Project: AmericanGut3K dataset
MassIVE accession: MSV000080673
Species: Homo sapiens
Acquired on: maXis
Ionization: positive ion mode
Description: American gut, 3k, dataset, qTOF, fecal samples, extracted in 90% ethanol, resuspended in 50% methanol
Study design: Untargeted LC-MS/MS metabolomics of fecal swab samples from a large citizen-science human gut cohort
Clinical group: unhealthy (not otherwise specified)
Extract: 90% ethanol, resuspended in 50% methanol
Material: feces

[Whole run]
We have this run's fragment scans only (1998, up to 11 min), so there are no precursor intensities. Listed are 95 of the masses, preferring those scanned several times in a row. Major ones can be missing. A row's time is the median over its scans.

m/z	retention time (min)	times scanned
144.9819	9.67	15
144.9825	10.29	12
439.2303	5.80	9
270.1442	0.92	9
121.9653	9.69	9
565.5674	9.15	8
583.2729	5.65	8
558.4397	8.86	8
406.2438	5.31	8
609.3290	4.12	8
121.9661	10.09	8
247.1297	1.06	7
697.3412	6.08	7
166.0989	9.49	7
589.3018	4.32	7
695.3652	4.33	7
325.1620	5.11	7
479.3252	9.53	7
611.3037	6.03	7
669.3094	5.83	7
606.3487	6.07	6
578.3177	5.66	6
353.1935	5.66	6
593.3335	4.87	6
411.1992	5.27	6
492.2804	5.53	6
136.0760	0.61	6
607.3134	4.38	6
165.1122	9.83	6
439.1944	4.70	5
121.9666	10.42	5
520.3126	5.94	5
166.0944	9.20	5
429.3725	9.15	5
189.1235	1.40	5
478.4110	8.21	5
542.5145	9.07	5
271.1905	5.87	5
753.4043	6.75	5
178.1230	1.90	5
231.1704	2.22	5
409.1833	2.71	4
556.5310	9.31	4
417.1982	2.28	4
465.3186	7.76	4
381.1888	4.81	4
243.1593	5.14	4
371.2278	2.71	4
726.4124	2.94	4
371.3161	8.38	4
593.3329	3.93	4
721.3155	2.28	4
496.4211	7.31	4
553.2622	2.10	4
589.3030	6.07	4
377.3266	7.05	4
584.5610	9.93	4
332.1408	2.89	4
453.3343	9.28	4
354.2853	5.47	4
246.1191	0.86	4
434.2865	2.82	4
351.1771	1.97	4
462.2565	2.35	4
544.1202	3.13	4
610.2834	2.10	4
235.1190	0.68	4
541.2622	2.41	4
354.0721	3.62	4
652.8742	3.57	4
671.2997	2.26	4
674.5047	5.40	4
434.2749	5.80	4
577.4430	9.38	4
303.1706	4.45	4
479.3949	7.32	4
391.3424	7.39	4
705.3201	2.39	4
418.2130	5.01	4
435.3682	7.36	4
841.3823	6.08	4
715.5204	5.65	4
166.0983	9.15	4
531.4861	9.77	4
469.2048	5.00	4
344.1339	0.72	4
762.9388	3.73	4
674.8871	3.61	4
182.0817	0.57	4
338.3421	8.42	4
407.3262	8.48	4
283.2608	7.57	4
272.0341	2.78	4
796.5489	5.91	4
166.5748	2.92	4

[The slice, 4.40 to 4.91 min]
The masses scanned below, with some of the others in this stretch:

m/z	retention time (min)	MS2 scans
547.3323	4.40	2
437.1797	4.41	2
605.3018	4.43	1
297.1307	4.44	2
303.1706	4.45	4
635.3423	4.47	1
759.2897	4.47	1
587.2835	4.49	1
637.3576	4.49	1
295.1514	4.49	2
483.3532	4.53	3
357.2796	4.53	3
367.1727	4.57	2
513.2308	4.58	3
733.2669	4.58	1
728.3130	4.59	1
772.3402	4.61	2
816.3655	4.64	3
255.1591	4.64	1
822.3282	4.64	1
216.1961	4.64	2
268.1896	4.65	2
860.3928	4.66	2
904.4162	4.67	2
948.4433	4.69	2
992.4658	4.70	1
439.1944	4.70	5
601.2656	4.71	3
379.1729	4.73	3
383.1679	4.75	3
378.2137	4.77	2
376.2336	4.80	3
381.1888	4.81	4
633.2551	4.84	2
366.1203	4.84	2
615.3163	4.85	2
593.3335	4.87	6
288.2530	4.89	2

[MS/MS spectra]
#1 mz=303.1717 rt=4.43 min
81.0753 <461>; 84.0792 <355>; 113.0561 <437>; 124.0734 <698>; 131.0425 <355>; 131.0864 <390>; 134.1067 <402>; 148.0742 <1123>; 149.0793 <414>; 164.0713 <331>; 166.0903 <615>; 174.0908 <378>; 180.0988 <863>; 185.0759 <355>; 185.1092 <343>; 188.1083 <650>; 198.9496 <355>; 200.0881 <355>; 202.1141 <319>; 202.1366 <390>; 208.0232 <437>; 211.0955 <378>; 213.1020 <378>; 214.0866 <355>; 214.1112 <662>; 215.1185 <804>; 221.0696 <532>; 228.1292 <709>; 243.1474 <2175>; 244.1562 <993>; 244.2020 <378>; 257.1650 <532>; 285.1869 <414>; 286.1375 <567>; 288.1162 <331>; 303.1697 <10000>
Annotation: Tentative composition C17H23N2O3+. This scan alone may not settle the call.

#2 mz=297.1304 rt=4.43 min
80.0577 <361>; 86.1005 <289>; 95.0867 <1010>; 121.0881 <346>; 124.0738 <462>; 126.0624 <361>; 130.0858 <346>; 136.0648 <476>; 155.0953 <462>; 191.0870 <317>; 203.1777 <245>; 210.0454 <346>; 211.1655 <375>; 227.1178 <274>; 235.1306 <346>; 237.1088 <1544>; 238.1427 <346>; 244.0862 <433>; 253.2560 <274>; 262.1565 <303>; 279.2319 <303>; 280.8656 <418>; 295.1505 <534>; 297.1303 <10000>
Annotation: The ion is C13H22NaO6+. This scan alone may not settle the call.

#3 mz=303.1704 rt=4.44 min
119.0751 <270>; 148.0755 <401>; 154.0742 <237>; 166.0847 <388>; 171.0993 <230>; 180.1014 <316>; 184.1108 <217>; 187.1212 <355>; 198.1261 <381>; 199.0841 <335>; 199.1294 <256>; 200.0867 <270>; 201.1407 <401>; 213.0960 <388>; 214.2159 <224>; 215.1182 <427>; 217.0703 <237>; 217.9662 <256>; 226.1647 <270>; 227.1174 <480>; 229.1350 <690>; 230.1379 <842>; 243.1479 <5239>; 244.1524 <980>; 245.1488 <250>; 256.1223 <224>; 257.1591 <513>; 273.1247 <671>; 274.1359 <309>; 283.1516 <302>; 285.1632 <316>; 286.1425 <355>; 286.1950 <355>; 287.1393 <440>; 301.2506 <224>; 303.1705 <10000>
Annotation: Likely formula C17H22N2O3 ([M+H]+, ion C17H23N2O3+).

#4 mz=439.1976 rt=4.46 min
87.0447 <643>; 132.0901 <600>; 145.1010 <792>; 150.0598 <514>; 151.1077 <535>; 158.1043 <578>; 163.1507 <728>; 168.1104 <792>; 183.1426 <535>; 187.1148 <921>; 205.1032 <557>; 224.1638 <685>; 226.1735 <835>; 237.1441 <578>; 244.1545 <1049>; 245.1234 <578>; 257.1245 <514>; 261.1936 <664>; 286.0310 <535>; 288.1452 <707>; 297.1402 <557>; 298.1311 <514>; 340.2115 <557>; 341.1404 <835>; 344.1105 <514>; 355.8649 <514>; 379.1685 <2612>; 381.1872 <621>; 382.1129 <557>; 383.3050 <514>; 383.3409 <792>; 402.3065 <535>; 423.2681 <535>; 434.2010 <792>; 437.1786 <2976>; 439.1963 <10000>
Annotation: Tentative composition C22H31O9+. This scan alone may not settle the call.

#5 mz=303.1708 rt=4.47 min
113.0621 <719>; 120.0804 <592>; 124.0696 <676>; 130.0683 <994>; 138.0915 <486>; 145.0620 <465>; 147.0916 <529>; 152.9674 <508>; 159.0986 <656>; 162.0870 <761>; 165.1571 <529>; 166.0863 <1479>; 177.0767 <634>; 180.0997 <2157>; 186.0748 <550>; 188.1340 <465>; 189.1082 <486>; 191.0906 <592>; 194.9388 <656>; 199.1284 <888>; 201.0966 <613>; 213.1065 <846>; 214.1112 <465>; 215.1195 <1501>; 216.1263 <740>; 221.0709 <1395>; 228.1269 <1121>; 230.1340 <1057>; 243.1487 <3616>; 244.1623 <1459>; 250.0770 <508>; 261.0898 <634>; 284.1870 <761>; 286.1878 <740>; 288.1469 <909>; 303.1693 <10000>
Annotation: Tentative composition C17H23N2O3+.

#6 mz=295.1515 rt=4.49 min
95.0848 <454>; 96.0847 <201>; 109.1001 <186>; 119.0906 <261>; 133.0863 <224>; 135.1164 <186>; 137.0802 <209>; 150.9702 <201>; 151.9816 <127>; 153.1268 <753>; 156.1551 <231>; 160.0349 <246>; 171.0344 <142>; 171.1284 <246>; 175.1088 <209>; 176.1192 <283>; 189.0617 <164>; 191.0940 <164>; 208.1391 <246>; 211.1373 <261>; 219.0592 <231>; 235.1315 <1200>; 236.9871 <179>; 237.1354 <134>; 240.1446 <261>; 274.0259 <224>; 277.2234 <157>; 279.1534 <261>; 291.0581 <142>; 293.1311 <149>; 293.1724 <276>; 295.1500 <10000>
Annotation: Tentative composition C14H24NaO5+.

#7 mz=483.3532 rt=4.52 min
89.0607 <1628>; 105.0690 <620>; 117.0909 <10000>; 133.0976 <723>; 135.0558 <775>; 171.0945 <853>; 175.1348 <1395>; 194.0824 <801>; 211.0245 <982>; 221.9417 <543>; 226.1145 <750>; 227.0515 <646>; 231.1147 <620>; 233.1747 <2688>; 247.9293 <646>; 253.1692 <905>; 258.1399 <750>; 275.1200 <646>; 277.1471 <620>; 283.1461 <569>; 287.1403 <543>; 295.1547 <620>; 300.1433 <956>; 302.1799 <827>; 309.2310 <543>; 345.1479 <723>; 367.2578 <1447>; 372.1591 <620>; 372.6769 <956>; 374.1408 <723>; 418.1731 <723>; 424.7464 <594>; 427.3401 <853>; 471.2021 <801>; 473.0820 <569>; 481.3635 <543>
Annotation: [M+H]+ of C24H50O9; best candidate, uncertain: PPG (8), CC(O)COC(C)COC(C)COC(C)COC(C)COC(C)COC(C)COC(C)CO. Class: Organooxygen compounds.
Chance of each structure for C24H50O9 [M+H]+: PPG (8), CC(O)COC(C)COC(C)COC(C)COC(C)COC(C)COC(C)COC(C)CO (60%); CC(O)COC(C)COC(C)COC(C)COCC(C)OCC(C)OCC(C)OCC(C)O (3%); other (37%)
Assigned peaks: 233.1747 C12H25O4+; 117.0909 C6H13O2+; 105.0690 C8H9+; 89.0607 C4H9O2+

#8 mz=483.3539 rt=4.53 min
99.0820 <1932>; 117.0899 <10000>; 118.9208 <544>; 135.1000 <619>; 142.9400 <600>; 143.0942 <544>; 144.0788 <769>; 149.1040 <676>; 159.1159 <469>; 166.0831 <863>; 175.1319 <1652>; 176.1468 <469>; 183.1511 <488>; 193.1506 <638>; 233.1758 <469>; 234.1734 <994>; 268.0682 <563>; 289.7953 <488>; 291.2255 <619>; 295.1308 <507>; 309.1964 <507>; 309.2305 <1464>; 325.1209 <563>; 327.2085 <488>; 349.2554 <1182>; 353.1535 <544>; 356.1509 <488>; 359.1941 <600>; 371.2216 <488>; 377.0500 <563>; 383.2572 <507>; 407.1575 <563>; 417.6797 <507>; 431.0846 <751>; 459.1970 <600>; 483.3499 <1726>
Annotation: Tentative composition C24H51O9+.

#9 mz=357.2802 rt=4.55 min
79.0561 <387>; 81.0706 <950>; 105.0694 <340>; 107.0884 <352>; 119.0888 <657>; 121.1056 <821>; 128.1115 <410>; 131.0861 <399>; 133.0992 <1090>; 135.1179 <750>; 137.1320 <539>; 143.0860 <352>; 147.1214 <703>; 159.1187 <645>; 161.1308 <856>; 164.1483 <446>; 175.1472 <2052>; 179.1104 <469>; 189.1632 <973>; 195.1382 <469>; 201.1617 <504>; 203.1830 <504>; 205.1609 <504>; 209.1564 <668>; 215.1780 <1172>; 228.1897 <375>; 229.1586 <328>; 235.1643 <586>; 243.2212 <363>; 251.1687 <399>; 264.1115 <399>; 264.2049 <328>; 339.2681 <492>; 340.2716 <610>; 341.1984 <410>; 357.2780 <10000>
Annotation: Tentative composition C24H37O2+.

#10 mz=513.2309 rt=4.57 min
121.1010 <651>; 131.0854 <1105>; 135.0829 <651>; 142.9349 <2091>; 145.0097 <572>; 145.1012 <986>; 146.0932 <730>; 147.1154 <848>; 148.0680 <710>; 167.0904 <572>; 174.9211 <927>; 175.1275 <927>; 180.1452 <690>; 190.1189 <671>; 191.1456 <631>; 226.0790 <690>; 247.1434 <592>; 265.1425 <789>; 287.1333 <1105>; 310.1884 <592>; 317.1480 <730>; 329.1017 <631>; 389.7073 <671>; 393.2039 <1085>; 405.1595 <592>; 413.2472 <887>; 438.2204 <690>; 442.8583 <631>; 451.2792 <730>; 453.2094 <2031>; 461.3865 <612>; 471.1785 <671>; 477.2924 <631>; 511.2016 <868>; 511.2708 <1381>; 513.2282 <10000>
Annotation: Losses from the precursor: C2H4O2 to 453.2094. By mass alone: 145.1012 C11H13+, 131.0854 C10H11+, 121.1010 C9H13+. No formula scored well. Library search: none.

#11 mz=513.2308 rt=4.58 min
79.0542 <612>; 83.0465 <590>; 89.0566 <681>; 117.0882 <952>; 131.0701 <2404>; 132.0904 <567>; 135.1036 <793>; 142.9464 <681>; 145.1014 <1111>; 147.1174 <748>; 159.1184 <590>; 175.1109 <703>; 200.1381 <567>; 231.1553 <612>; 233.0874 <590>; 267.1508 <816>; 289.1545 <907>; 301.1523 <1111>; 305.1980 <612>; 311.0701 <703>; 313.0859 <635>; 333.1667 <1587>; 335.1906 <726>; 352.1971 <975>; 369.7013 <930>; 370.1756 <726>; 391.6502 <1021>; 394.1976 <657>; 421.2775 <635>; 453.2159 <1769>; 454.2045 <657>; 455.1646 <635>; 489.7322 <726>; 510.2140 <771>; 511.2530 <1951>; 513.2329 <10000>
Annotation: Losses from the precursor: C6H12O6 to 333.1667. By mass alone: 147.1174 C11H15+, 145.1014 C11H13+, 131.0701 C6H11O3+, 79.0542 C6H7+. No formula scored well. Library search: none.

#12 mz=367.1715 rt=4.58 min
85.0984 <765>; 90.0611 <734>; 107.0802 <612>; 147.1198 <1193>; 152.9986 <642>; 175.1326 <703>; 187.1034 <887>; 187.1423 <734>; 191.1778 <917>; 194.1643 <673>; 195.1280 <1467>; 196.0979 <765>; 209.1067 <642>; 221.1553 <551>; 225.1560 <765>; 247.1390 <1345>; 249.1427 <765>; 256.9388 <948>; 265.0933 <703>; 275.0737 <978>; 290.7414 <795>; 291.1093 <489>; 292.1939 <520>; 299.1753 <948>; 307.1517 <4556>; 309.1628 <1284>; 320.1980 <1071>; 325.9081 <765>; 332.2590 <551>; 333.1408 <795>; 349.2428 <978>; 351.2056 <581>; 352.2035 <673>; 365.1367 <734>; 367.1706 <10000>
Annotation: Tentative composition C17H28NaO7+. This scan alone may not settle the call.

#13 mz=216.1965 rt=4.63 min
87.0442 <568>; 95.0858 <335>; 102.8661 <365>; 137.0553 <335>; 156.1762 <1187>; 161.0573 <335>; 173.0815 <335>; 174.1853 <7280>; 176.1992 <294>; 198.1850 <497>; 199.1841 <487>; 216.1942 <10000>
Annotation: Losses from the precursor: C2H2O to 174.1853, C2H4O2 to 156.1762. Candidate ion formulas, none certain: C12H26NO2+ 0.55. If C12H26NO2+: fragments: 198.1850 C12H24NO+, 174.1853 C10H24NO+, 95.0858 C7H11+, 87.0442 C4H7O2+. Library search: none.

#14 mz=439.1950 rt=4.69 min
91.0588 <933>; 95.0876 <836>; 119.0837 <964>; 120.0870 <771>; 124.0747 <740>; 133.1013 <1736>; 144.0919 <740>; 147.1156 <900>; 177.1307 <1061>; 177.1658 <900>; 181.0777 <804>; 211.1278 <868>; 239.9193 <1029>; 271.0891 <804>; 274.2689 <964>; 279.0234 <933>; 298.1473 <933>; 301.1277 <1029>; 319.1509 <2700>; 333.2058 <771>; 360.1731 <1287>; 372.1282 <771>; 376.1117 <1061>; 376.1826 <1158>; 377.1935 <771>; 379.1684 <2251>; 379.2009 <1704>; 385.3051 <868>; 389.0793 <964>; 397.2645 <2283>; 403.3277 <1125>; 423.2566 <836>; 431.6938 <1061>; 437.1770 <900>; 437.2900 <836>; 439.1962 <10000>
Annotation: Tentative composition C20H32NaO9+. This scan alone may not settle the call.

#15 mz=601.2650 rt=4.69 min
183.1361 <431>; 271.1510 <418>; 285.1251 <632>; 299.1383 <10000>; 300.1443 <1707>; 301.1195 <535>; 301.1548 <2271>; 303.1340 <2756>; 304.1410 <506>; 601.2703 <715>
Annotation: The ion is C33H37N4O7+. Class: Tetrapyrroles and derivatives.
Assigned peaks: 303.1340 C16H19N2O4+; 301.1548 C17H21N2O3+; 301.1195 C16H17N2O4+; 299.1383 C17H19N2O3+; 271.1510 C9H23N2O7+

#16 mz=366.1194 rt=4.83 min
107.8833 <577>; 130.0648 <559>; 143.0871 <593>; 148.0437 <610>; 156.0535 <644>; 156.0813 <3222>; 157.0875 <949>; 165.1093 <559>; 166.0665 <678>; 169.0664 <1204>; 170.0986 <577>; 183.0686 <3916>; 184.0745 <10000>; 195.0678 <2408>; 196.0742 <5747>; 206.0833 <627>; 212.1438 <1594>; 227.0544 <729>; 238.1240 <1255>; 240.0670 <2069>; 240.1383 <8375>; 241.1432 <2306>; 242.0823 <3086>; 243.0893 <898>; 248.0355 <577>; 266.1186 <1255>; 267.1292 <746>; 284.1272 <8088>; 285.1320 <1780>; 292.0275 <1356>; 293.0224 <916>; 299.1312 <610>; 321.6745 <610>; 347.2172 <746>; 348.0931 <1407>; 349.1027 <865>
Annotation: By mass alone: 156.0813 C11H10N+, 130.0648 C9H8N+. No formula scored well. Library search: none.

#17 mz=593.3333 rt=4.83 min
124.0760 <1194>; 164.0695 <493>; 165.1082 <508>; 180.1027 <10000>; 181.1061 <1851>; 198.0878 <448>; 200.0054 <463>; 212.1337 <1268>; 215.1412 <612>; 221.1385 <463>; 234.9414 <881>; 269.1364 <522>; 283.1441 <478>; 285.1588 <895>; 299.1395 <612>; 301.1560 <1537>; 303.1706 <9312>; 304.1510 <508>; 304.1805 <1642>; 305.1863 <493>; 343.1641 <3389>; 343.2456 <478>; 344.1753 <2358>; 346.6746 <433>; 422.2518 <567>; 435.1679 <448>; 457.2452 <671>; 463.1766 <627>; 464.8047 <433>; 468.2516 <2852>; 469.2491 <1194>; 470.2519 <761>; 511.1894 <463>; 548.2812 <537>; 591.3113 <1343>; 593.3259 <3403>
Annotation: Likely formula C33H44N4O6 ([M+H]+, ion C33H45N4O6+). Class: Tetrapyrroles and derivatives.
Chance of each structure for C33H44N4O6 [M+H]+: Urobilinogen, CCC1=C(C)C(Cc2[nH]c(Cc3[nH]c(CC4NC(=O)C(C)=C4CC)c(C)c3CCC(=O)O)c(CCC(=O)O)c2C)NC1=O (47%); CCC1=C(C)C(Cc2[nH]c(Cc3[nH]c(CC4NC(=O)C(CC)=C4C)c(C)c3CCC(=O)O)c(CCC(=O)O)c2C)NC1=O (14%); other (39%)
Assigned peaks: 469.2491 C30H33N2O3+; 468.2516 C31H34NO3+; 457.2452 C24H33N4O5+; 344.1753 C22H22N3O+; 343.1641 C19H23N2O4+; 304.1805 C20H22N3+; 304.1510 C12H22N3O6+; 303.1706 C17H23N2O3+; 301.1560 C20H19N3+•; 299.1395 C17H19N2O3+; 285.1588 C17H21N2O2+; 283.1441 C17H19N2O2+; 198.0878 C8H12N3O3+; 180.1027 C10H14NO2+; 124.0760 C7H10NO+

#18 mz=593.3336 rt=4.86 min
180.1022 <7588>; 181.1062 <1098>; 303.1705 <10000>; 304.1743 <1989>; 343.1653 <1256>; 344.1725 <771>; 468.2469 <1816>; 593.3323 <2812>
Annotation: Likely formula C33H44N4O6 ([M+H]+, ion C33H45N4O6+). Class: Tetrapyrroles and derivatives.
Chance of each structure for C33H44N4O6 [M+H]+: Urobilinogen, CCC1=C(C)C(Cc2[nH]c(Cc3[nH]c(CC4NC(=O)C(C)=C4CC)c(C)c3CCC(=O)O)c(CCC(=O)O)c2C)NC1=O (47%); CCC1=C(C)C(Cc2[nH]c(Cc3[nH]c(CC4NC(=O)C(CC)=C4C)c(C)c3CCC(=O)O)c(CCC(=O)O)c2C)NC1=O (14%); other (39%)
Assigned peaks: 593.3323 C33H45N4O6+ precursor; 343.1653 C19H23N2O4+; 303.1705 C17H23N2O3+; 180.1022 C10H14NO2+

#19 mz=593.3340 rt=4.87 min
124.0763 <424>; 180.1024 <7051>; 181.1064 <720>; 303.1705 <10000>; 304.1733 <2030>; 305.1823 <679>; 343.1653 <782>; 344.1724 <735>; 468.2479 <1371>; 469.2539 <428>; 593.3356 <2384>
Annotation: Likely formula C33H44N4O6 ([M+H]+, ion C33H45N4O6+). Class: Tetrapyrroles and derivatives.
Chance of each structure for C33H44N4O6 [M+H]+: Urobilinogen, CCC1=C(C)C(Cc2[nH]c(Cc3[nH]c(CC4NC(=O)C(C)=C4CC)c(C)c3CCC(=O)O)c(CCC(=O)O)c2C)NC1=O (47%); CCC1=C(C)C(Cc2[nH]c(Cc3[nH]c(CC4NC(=O)C(CC)=C4C)c(C)c3CCC(=O)O)c(CCC(=O)O)c2C)NC1=O (14%); other (39%)
Assigned peaks: 593.3356 C33H45N4O6+ precursor; 468.2479 C26H34N3O5+; 343.1653 C19H23N2O4+; 305.1823 C12H25N4O5+; 303.1705 C17H23N2O3+; 180.1024 C10H14NO2+; 124.0763 C7H10NO+

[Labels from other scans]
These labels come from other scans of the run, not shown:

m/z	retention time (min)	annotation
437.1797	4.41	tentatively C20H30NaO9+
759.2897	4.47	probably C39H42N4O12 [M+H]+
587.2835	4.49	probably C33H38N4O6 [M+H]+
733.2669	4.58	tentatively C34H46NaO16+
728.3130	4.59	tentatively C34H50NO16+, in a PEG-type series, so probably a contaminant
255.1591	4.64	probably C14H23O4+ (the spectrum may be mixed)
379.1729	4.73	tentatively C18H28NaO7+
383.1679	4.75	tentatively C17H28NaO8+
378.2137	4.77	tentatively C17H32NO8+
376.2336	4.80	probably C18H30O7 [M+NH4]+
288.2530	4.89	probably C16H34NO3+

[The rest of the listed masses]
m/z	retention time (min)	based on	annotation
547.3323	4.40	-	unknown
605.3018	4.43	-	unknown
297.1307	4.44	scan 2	probably C13H22NaO6+
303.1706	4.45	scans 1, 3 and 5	probably C17H22N2O3 [M+H]+
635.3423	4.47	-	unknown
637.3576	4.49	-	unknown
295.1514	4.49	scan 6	tentatively C14H24NaO5+
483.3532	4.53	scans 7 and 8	tentatively PPG (8), C24H50O9 [M+H]+, usually a lab contaminant
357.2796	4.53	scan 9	tentatively C24H37O2+
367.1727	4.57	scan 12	tentatively C17H28NaO7+
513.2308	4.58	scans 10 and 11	unknown
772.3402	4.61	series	likely a PEG-type polymer or detergent, in a series 44.026 Da apart in neutral mass
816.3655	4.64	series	likely a PEG-type polymer or detergent, in a series 44.026 Da apart in neutral mass
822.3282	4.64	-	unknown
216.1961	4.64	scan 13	unknown
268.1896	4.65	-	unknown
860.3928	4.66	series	likely a PEG-type polymer or detergent, in a series 44.026 Da apart in neutral mass
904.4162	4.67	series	likely a PEG-type polymer or detergent, in a series 44.026 Da apart in neutral mass
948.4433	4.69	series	likely a PEG-type polymer or detergent, in a series 44.026 Da apart in neutral mass
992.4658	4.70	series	likely a PEG-type polymer or detergent, in a series 44.026 Da apart in neutral mass
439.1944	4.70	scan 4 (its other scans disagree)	tentatively C22H31O9+
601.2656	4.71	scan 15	C33H37N4O7+
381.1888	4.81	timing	probably [M+Na]+ of the molecule that gives 376.2336 (C18H30O7)
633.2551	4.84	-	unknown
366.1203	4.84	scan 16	unknown
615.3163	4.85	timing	probably [M+Na]+ of the molecule that gives 593.3335 (C33H44N4O6)
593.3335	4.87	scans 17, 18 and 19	probably C33H44N4O6 [M+H]+

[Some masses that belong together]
- At 4.80 min, 2 masses probably come from one molecule, C18H30O7: 376.2336 [M+NH4]+ and 381.1888 [M+Na]+.
- At 4.87 min, 2 masses probably come from one molecule, C33H44N4O6: 593.3335 [M+H]+ and 615.3163 [M+Na]+.